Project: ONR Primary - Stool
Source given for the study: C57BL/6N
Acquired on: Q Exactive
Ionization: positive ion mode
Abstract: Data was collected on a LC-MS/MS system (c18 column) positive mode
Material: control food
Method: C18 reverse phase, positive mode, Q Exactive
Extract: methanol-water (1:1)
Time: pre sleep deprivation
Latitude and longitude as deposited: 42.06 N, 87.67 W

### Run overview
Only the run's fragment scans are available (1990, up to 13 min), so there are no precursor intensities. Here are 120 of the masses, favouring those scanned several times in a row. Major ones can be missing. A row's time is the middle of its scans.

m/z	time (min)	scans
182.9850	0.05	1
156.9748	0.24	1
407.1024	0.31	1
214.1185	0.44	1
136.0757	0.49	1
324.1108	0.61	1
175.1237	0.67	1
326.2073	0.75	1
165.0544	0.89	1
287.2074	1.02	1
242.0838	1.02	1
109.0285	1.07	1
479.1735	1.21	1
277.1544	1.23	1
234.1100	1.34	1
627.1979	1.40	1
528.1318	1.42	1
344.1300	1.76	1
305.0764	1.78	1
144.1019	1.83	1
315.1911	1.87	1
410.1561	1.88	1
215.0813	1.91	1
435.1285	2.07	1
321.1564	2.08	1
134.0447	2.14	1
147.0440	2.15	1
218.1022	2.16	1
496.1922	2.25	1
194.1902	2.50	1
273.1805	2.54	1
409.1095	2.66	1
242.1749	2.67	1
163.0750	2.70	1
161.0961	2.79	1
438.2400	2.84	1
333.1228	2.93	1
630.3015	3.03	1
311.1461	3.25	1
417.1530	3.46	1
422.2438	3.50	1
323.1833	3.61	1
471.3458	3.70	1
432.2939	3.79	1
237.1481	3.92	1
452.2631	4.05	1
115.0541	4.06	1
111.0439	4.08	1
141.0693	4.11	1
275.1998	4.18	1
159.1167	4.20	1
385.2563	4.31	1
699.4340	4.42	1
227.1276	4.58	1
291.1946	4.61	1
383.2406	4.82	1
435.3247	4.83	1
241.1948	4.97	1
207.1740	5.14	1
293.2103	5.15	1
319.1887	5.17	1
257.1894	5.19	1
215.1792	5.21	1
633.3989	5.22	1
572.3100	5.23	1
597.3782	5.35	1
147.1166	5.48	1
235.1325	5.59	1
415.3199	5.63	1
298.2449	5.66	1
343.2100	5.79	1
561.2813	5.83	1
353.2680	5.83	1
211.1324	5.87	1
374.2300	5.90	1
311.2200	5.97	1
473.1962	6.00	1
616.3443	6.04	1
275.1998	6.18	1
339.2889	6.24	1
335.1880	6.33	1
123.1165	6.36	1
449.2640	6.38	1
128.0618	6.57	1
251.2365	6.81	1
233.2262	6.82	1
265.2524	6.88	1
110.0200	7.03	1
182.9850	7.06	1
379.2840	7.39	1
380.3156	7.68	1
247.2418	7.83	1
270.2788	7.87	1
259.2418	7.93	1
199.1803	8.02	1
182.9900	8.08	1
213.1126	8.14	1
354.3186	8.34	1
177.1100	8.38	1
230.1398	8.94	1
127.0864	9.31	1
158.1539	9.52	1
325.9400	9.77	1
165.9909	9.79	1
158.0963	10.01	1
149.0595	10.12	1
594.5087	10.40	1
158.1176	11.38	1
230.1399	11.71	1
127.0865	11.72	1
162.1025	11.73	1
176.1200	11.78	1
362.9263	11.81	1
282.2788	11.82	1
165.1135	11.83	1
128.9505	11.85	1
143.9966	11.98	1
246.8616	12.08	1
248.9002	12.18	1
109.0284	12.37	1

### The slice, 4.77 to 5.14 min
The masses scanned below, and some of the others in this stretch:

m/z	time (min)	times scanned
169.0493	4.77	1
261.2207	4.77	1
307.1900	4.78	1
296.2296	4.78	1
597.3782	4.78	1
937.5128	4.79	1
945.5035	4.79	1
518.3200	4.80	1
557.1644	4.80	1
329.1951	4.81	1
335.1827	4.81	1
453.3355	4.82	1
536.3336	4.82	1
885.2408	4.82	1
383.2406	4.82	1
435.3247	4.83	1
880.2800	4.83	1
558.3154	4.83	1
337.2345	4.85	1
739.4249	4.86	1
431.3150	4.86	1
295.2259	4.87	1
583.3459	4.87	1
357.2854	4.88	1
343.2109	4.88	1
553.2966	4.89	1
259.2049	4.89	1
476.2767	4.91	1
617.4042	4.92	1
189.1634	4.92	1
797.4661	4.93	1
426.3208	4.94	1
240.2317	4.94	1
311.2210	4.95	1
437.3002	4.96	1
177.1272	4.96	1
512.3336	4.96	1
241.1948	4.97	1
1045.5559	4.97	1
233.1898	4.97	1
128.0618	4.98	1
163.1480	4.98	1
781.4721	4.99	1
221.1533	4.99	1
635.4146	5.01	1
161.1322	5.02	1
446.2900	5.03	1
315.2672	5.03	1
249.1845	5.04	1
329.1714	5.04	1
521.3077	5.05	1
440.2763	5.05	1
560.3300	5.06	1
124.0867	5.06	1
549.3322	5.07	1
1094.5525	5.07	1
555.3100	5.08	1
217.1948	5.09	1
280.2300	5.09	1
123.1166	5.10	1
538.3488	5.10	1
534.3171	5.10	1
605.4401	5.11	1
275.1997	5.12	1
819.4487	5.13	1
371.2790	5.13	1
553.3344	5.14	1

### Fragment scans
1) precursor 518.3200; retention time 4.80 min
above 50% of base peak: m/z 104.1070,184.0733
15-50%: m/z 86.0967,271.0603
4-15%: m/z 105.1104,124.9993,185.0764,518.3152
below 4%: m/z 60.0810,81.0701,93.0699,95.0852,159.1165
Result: Likely formula C26H48NO7P ([M+H]+, ion C26H49NO7P+). Likely class: Glycerophospholipids.
Fragment ions:
  184.0733: C5H15NO4P+
  124.9993: C2H6O4P+
  104.1070: C5H14NO+
  86.0967: C5H12N+

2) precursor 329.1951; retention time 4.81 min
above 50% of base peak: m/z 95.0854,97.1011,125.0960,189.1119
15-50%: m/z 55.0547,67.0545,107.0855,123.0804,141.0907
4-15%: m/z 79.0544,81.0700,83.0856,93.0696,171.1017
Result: Likely formula C17H28O6 ([M+H]+, ion C17H29O6+).
Fragment ions:
  189.1119: C9H17O4+
  171.1017: C9H15O3+
  141.0907: C8H13O2+
  125.0960: C8H13O+
  123.0804: C8H11O+
  107.0855: C8H11+
  97.1011: C7H13+
  95.0854: C7H11+
  93.0696: C7H9+
  83.0856: C6H11+
  81.0700: C6H9+
  79.0544: C6H7+
  67.0545: C5H7+
  55.0547: C4H7+

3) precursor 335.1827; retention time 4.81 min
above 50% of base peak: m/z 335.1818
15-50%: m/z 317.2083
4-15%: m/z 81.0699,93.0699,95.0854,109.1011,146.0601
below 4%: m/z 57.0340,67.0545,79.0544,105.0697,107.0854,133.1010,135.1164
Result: Best ion formula, uncertain: C17H28NaO5+. This scan alone may not settle the call.
Fragment ions:
  335.1818: C17H28NaO5+ precursor
  135.1164: C10H15+
  133.1010: C10H13+
  109.1011: C8H13+
  107.0854: C8H11+
  105.0697: C8H9+
  95.0854: C7H11+
  93.0699: C7H9+
  81.0699: C6H9+
  79.0544: C6H7+
  67.0545: C5H7+
  57.0340: C3H5O+

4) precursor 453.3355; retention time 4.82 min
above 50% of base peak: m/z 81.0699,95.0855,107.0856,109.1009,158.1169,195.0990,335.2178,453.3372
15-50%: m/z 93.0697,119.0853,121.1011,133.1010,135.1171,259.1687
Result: By mass alone: 135.1171 C10H15+, 133.1010 C10H13+, 121.1011 C9H13+, 119.0853 C9H11+, 109.1009 C8H13+, 107.0856 C8H11+, 95.0855 C7H11+, 93.0697 C7H9+, 81.0699 C6H9+.

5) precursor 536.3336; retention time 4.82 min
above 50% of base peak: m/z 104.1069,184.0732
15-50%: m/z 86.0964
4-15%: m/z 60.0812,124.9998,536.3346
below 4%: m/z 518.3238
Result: A weak lead: LPC 18:2;O, C26H50NO8P, [M+H]+.
Fragment ions:
  536.3346: C26H51NO8P+ precursor
  184.0732: C5H15NO4P+
  124.9998: C2H6O4P+
  104.1069: C5H14NO+
  86.0964: C5H12N+
  60.0812: C3H10N+

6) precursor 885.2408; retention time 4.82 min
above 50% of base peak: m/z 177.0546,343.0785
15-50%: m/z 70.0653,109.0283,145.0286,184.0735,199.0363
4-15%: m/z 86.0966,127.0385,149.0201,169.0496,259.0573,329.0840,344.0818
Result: By mass alone: 109.0283 C6H5O2+, 86.0966 C5H12N+, 70.0653 C4H8N+. Commonly read as 70.0653 (proline immonium), though other structures fit.

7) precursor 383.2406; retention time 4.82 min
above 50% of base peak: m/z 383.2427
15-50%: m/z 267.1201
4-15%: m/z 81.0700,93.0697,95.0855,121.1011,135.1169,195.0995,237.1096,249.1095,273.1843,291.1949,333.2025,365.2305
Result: Neutral losses: H2O to 365.2305. By mass alone: 135.1169 C10H15+, 121.1011 C9H13+, 95.0855 C7H11+, 93.0697 C7H9+, 81.0700 C6H9+.

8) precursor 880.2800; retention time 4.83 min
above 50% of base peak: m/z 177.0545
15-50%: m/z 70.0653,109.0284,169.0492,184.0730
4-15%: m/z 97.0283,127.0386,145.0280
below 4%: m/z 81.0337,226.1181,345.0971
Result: [M+NH4]+ of C40H46O21; a weak lead is COc1cc(C=CC(=O)OCC2OC(COC(C)=O)(OC3OC(COC(C)=O)C(O)C(OC(C)=O)C3OC(C)=O)C(OC(=O)C=Cc3ccc(O)c(OC)c3)C2O)ccc1O or something close to it. Likely class: Carboxylic acids and derivatives.
Fragment ions:
  177.0545: C10H9O3+
  169.0492: C8H9O4+
  145.0280: C9H5O2+
  127.0386: C6H7O3+
  109.0284: C6H5O2+
  97.0283: C5H5O2+

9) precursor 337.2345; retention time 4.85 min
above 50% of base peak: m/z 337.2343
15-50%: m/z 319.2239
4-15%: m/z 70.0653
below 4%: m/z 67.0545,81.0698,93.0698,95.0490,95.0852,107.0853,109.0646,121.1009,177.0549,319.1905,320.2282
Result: Neutral losses: H2O to 319.2239. By mass alone: 95.0852 C7H11+, 81.0698 C6H9+, 70.0653 C4H8N+, 67.0545 C5H7+.

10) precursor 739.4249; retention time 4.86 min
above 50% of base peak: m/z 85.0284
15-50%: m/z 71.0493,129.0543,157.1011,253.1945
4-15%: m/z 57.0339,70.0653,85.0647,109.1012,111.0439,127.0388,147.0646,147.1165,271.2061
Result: [M+H]+ of C39H62O13; a weak lead is CC1OC(OC2C(OC3CCC4(C)C(=CCC5C4CCC4(C)C5CC5OC6(CCC(CO)CO6)C(C)C54)C3)OC(CO)C(O)C2O)C(O)C(O)C1O or something close to it. Likely class: Steroids and steroid derivatives.
Fragment ions:
  271.2061: C19H27O+
  253.1945: C19H25+
  157.1011: C12H13+
  147.1165: C11H15+
  147.0646: C6H11O4+
  129.0543: C6H9O3+
  127.0388: C6H7O3+
  111.0439: C6H7O2+
  109.1012: C8H13+
  85.0647: C5H9O+
  85.0284: C4H5O2+
  71.0493: C4H7O+
  57.0339: C3H5O+

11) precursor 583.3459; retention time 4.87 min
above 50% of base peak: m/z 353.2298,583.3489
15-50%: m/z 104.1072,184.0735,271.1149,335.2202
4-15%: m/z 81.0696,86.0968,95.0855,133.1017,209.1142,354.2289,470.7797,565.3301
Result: By mass alone: 133.1017 C10H13+, 104.1072 C5H14NO+, 95.0855 C7H11+, 86.0968 C5H12N+, 81.0696 C6H9+. Commonly read as 104.1072 (choline), though other structures fit.

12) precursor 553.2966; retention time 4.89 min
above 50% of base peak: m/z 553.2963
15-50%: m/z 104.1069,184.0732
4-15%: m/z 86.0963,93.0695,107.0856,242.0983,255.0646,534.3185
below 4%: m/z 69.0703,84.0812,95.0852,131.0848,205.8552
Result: By mass alone: 131.0848 C10H11+, 107.0856 C8H11+, 104.1069 C5H14NO+, 95.0852 C7H11+, 93.0695 C7H9+, 86.0963 C5H12N+, 84.0812 C5H10N+, 69.0703 C5H9+. Commonly read as 104.1069 (choline), though other structures fit.

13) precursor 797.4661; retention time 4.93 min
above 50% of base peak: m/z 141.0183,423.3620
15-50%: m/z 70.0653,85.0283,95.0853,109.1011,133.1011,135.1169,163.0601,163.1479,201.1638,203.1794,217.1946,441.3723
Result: By mass alone: 163.1479 C12H19+, 163.0601 C6H11O5+, 141.0183 C6H5O4+, 135.1169 C10H15+, 133.1011 C10H13+, 109.1011 C8H13+, 95.0853 C7H11+, 85.0283 C4H5O2+, 70.0653 C4H8N+. Commonly read as 163.0601 (hexose oxonium), 70.0653 (proline immonium), though other structures fit.

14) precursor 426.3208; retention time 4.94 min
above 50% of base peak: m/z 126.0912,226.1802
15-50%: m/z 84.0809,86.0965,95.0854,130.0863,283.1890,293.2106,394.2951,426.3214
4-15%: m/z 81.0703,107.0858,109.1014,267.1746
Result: Ion formula C24H44NO5+; adduct and structure open. Likely class: Steroids and steroid derivatives. This scan alone may not settle the call.
Fragment ions:
  426.3214: C24H44NO5+ precursor
  394.2951: C23H40NO4+ (loss of CH4O)
  293.2106: C18H29O3+
  283.1890: C16H27O4+
  226.1802: C13H24NO2+
  109.1014: C8H13+
  107.0858: C8H11+
  95.0854: C7H11+
  81.0703: C6H9+

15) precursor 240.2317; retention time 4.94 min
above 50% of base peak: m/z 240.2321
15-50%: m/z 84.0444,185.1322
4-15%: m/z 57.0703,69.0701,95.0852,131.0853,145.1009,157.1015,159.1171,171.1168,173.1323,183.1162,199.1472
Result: Best ion formula, uncertain: C15H30NO+. This scan alone may not settle the call.

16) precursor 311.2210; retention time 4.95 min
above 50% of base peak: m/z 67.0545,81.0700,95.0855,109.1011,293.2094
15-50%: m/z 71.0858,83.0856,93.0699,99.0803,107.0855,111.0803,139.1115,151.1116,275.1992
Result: Ion formula C18H31O4+; adduct and structure open.
Fragment ions:
  275.1992: C18H27O2+ (loss of 2 H2O)
  151.1116: C10H15O+
  139.1115: C9H15O+
  111.0803: C7H11O+
  109.1011: C8H13+
  107.0855: C8H11+
  99.0803: C6H11O+
  95.0855: C7H11+
  93.0699: C7H9+
  83.0856: C6H11+
  81.0700: C6H9+
  71.0858: C5H11+
  67.0545: C5H7+

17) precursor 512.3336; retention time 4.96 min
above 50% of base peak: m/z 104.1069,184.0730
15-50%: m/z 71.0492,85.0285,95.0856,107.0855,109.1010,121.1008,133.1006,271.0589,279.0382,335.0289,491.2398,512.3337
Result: By mass alone: 133.1006 C10H13+, 121.1008 C9H13+, 109.1010 C8H13+, 107.0855 C8H11+, 104.1069 C5H14NO+, 95.0856 C7H11+, 85.0285 C4H5O2+, 71.0492 C4H7O+. Commonly read as 104.1069 (choline), though other structures fit. Candidate ion formulas, none certain: C24H51NO8P+ 0.45.

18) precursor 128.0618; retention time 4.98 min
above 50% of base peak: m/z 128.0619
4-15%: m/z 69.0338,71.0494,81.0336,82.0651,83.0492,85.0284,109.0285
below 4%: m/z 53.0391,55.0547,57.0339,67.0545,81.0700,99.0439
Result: By mass alone: 67.0545 C5H7+, 53.0391 C4H5+.

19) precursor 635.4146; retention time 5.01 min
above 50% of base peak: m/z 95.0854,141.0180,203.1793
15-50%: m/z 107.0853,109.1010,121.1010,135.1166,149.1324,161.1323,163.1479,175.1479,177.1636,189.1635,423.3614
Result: Likely formula C36H58O9 ([M+H]+, ion C36H59O9+).
Fragment ions:
  423.3614: C30H47O+
  203.1793: C15H23+
  189.1635: C14H21+
  177.1636: C13H21+
  175.1479: C13H19+
  163.1479: C12H19+
  161.1323: C12H17+
  149.1324: C11H17+
  141.0180: C6H5O4+
  135.1166: C10H15+
  121.1010: C9H13+
  109.1010: C8H13+
  107.0853: C8H11+
  95.0854: C7H11+
Ranked candidates for C36H58O9 [M+H]+:
  soyasapogenol B 3-O-beta-glucuronide, CC1(C)CC(O)C2(C)CCC3(C)C(=CCC4C5(C)CCC(OC6OC(C(=O)O)C(O)C(O)C6O)C(C)(CO)C5CCC43C)C2C1 0.17
  none of these 0.83

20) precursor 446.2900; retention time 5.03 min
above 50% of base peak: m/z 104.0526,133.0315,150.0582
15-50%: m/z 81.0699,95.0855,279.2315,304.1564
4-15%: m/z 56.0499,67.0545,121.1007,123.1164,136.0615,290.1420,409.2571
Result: By mass alone: 136.0615 C5H6N5+, 123.1164 C9H15+, 121.1007 C9H13+, 95.0855 C7H11+, 81.0699 C6H9+, 67.0545 C5H7+, 56.0499 C3H6N+.

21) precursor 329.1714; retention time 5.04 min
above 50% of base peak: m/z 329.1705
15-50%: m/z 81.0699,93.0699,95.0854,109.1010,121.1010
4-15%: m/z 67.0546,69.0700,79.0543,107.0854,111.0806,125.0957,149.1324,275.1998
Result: Best ion formula, uncertain: C18H26NaO4+.
Fragment ions:
  329.1705: C18H26NaO4+ precursor
  149.1324: C11H17+
  125.0957: C8H13O+
  121.1010: C9H13+
  111.0806: C7H11O+
  109.1010: C8H13+
  107.0854: C8H11+
  95.0854: C7H11+
  93.0699: C7H9+
  81.0699: C6H9+
  79.0543: C6H7+
  69.0700: C5H9+
  67.0546: C5H7+

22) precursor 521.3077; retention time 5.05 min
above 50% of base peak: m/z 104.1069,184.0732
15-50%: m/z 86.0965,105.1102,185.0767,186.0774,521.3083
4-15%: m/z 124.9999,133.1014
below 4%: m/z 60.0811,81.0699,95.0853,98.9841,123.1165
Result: By mass alone: 133.1014 C10H13+, 104.1069 C5H14NO+, 86.0965 C5H12N+. Commonly read as 104.1069 (choline), though other structures fit.

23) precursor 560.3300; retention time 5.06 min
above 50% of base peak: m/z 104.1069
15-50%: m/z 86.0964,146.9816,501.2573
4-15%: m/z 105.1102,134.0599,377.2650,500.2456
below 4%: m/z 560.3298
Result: Probably LPC 18:1;O, C26H52NO8P, as [M+Na]+.
Fragment ions:
  560.3298: C26H52NNaO8P+ precursor
  501.2573: C23H43NaO8P+ (loss of C3H9N)
  377.2650: C21H38NaO4+
  146.9816: C2H5NaO4P+
  134.0599: C8H8NO+
  104.1069: C5H14NO+
  86.0964: C5H12N+

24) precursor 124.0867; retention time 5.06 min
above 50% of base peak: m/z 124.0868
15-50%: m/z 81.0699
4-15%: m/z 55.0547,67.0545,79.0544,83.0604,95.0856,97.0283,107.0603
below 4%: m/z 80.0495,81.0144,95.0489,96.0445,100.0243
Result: Likely formula C6H9N3 ([M+H]+, ion C6H10N3+).

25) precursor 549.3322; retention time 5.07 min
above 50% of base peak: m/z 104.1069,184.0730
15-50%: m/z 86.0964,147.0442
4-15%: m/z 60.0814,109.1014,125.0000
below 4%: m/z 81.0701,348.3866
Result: By mass alone: 104.1069 C5H14NO+, 86.0964 C5H12N+. Commonly read as 104.1069 (choline), though other structures fit. Candidate ion formulas, none certain: C33H45N2O5+ 0.29.

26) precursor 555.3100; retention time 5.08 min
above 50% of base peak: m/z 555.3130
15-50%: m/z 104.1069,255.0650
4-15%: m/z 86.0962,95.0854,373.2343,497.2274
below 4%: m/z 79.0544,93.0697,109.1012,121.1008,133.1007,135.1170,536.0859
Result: By mass alone: 135.1170 C10H15+, 133.1007 C10H13+, 121.1008 C9H13+, 109.1012 C8H13+, 104.1069 C5H14NO+, 95.0854 C7H11+, 93.0697 C7H9+, 86.0962 C5H12N+, 79.0544 C6H7+. Commonly read as 104.1069 (choline), 86.0962 (leucine or isoleucine immonium), though other structures fit.

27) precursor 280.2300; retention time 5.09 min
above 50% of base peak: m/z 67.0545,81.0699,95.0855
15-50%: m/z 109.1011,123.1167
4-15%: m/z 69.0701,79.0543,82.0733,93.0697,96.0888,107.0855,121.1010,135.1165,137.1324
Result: By mass alone: 79.0543 C6H7+, 69.0701 C5H9+, 67.0545 C5H7+.

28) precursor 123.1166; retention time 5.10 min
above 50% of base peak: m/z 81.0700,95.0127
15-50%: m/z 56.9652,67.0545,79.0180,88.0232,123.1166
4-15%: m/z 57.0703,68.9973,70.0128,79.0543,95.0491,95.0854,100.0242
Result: Ion formula C9H15+; adduct and structure open.

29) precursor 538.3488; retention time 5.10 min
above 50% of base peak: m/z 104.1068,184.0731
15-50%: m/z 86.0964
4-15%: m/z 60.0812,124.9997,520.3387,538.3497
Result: Appears at about the same time as scan 23, and together they fit one molecule, C26H52NO8P, as [M+Na]+ there and [M+H]+ here. Lipid LPC 18:1;O (C26H52NO8P, [M+H]+); chains and positions are not fixed.
Fragment ions:
  538.3497: C26H53NO8P+ precursor
  520.3387: C26H51NO7P+ (loss of H2O)
  184.0731: C5H15NO4P+
  124.9997: C2H6O4P+
  104.1068: C5H14NO+
  86.0964: C5H12N+
  60.0812: C3H10N+

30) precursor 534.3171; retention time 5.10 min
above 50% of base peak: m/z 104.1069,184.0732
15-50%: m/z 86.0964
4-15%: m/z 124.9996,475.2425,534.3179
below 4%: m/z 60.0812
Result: Probably PC 18:2, C26H48NO8P, as [M+H]+.
Fragment ions:
  534.3179: C26H49NO8P+ precursor
  184.0732: C5H15NO4P+
  124.9996: C2H6O4P+
  104.1069: C5H14NO+
  86.0964: C5H12N+

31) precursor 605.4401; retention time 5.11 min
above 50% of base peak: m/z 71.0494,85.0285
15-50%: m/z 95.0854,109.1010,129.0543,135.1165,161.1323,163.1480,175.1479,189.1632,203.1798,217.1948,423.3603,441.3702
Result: Likely formula C36H60O7 ([M+H]+, ion C36H61O7+).
Fragment ions:
  423.3603: C30H47O+
  217.1948: C16H25+
  203.1798: C15H23+
  189.1632: C14H21+
  175.1479: C13H19+
  163.1480: C12H19+
  161.1323: C12H17+
  135.1165: C10H15+
  129.0543: C6H9O3+
  109.1010: C8H13+
  95.0854: C7H11+
  85.0285: C4H5O2+
  71.0494: C4H7O+

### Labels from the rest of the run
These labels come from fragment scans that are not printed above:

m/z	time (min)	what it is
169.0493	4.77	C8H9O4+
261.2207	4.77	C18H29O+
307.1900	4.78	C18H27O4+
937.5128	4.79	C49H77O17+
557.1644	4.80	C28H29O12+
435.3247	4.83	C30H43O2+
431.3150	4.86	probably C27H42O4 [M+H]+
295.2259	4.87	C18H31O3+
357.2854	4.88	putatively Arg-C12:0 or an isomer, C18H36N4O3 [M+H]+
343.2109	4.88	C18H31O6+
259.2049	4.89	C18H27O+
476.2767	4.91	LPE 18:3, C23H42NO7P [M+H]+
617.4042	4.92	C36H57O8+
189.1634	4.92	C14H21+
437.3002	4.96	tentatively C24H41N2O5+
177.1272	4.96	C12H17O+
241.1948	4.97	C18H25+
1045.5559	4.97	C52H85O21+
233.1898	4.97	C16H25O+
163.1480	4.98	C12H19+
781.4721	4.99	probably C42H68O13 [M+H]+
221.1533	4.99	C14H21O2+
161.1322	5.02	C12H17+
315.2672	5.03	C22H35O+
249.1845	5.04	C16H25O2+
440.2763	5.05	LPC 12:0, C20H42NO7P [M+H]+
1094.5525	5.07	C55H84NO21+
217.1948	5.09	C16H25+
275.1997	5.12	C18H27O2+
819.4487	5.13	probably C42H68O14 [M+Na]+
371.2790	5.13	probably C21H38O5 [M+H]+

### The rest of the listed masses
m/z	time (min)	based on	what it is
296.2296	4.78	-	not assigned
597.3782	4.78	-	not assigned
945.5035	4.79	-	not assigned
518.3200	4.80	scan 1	probably C26H48NO7P [M+H]+
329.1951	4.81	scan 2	probably C17H28O6 [M+H]+
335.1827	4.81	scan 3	tentatively C17H28NaO5+
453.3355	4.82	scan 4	not assigned
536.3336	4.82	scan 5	tentatively LPC 18:2;O, C26H50NO8P [M+H]+
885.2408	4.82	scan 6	not assigned
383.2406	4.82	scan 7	not assigned
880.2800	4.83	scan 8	tentatively COc1cc(C=CC(=O)OCC2OC(COC(C)=O)(OC3OC(COC(C)=O)C(O)C(OC(C)=O)C3OC(C)=O)C(OC(=O)C=Cc3ccc(O)c(OC)c3)C2O)ccc1O or an isomer, C40H46O21 [M+NH4]+
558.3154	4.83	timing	probably [M+Na]+ of the molecule that gives 536.3336 (tentatively LPC 18:2;O)
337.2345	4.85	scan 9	not assigned
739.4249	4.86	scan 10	tentatively CC1OC(OC2C(OC3CCC4(C)C(=CCC5C4CCC4(C)C5CC5OC6(CCC(CO)CO6)C(C)C54)C3)OC(CO)C(O)C2O)C(O)C(O)C1O or an isomer, C39H62O13 [M+H]+
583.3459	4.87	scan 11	not assigned
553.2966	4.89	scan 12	not assigned
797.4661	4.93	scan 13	not assigned
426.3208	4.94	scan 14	probably C24H44NO5+
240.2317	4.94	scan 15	tentatively C15H30NO+
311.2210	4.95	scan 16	C18H31O4+
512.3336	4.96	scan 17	not assigned
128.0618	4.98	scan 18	not assigned
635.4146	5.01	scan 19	probably C36H58O9 [M+H]+
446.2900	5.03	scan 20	not assigned
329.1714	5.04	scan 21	tentatively C18H26NaO4+
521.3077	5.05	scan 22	not assigned
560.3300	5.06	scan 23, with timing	probably [M+Na]+ of the molecule that gives 538.3488 (LPC 18:1;O)
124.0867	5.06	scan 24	probably C6H9N3 [M+H]+
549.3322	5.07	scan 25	not assigned
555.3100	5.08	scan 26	not assigned
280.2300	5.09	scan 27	not assigned
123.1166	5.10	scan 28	probably C9H15+
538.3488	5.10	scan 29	LPC 18:1;O, C26H52NO8P [M+H]+
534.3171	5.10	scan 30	likely PC 18:2, C26H48NO8P [M+H]+
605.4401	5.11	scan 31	probably C36H60O7 [M+H]+
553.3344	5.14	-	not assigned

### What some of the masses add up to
- At 4.82 min, 2 masses probably come from one molecule, tentatively LPC 18:2;O (C26H50NO8P): 536.3336 [M+H]+ and 558.3154 [M+Na]+.
- At 5.10 min, 2 masses probably come from one molecule, LPC 18:1;O (C26H52NO8P): 538.3488 [M+H]+ and 560.3300 [M+Na]+.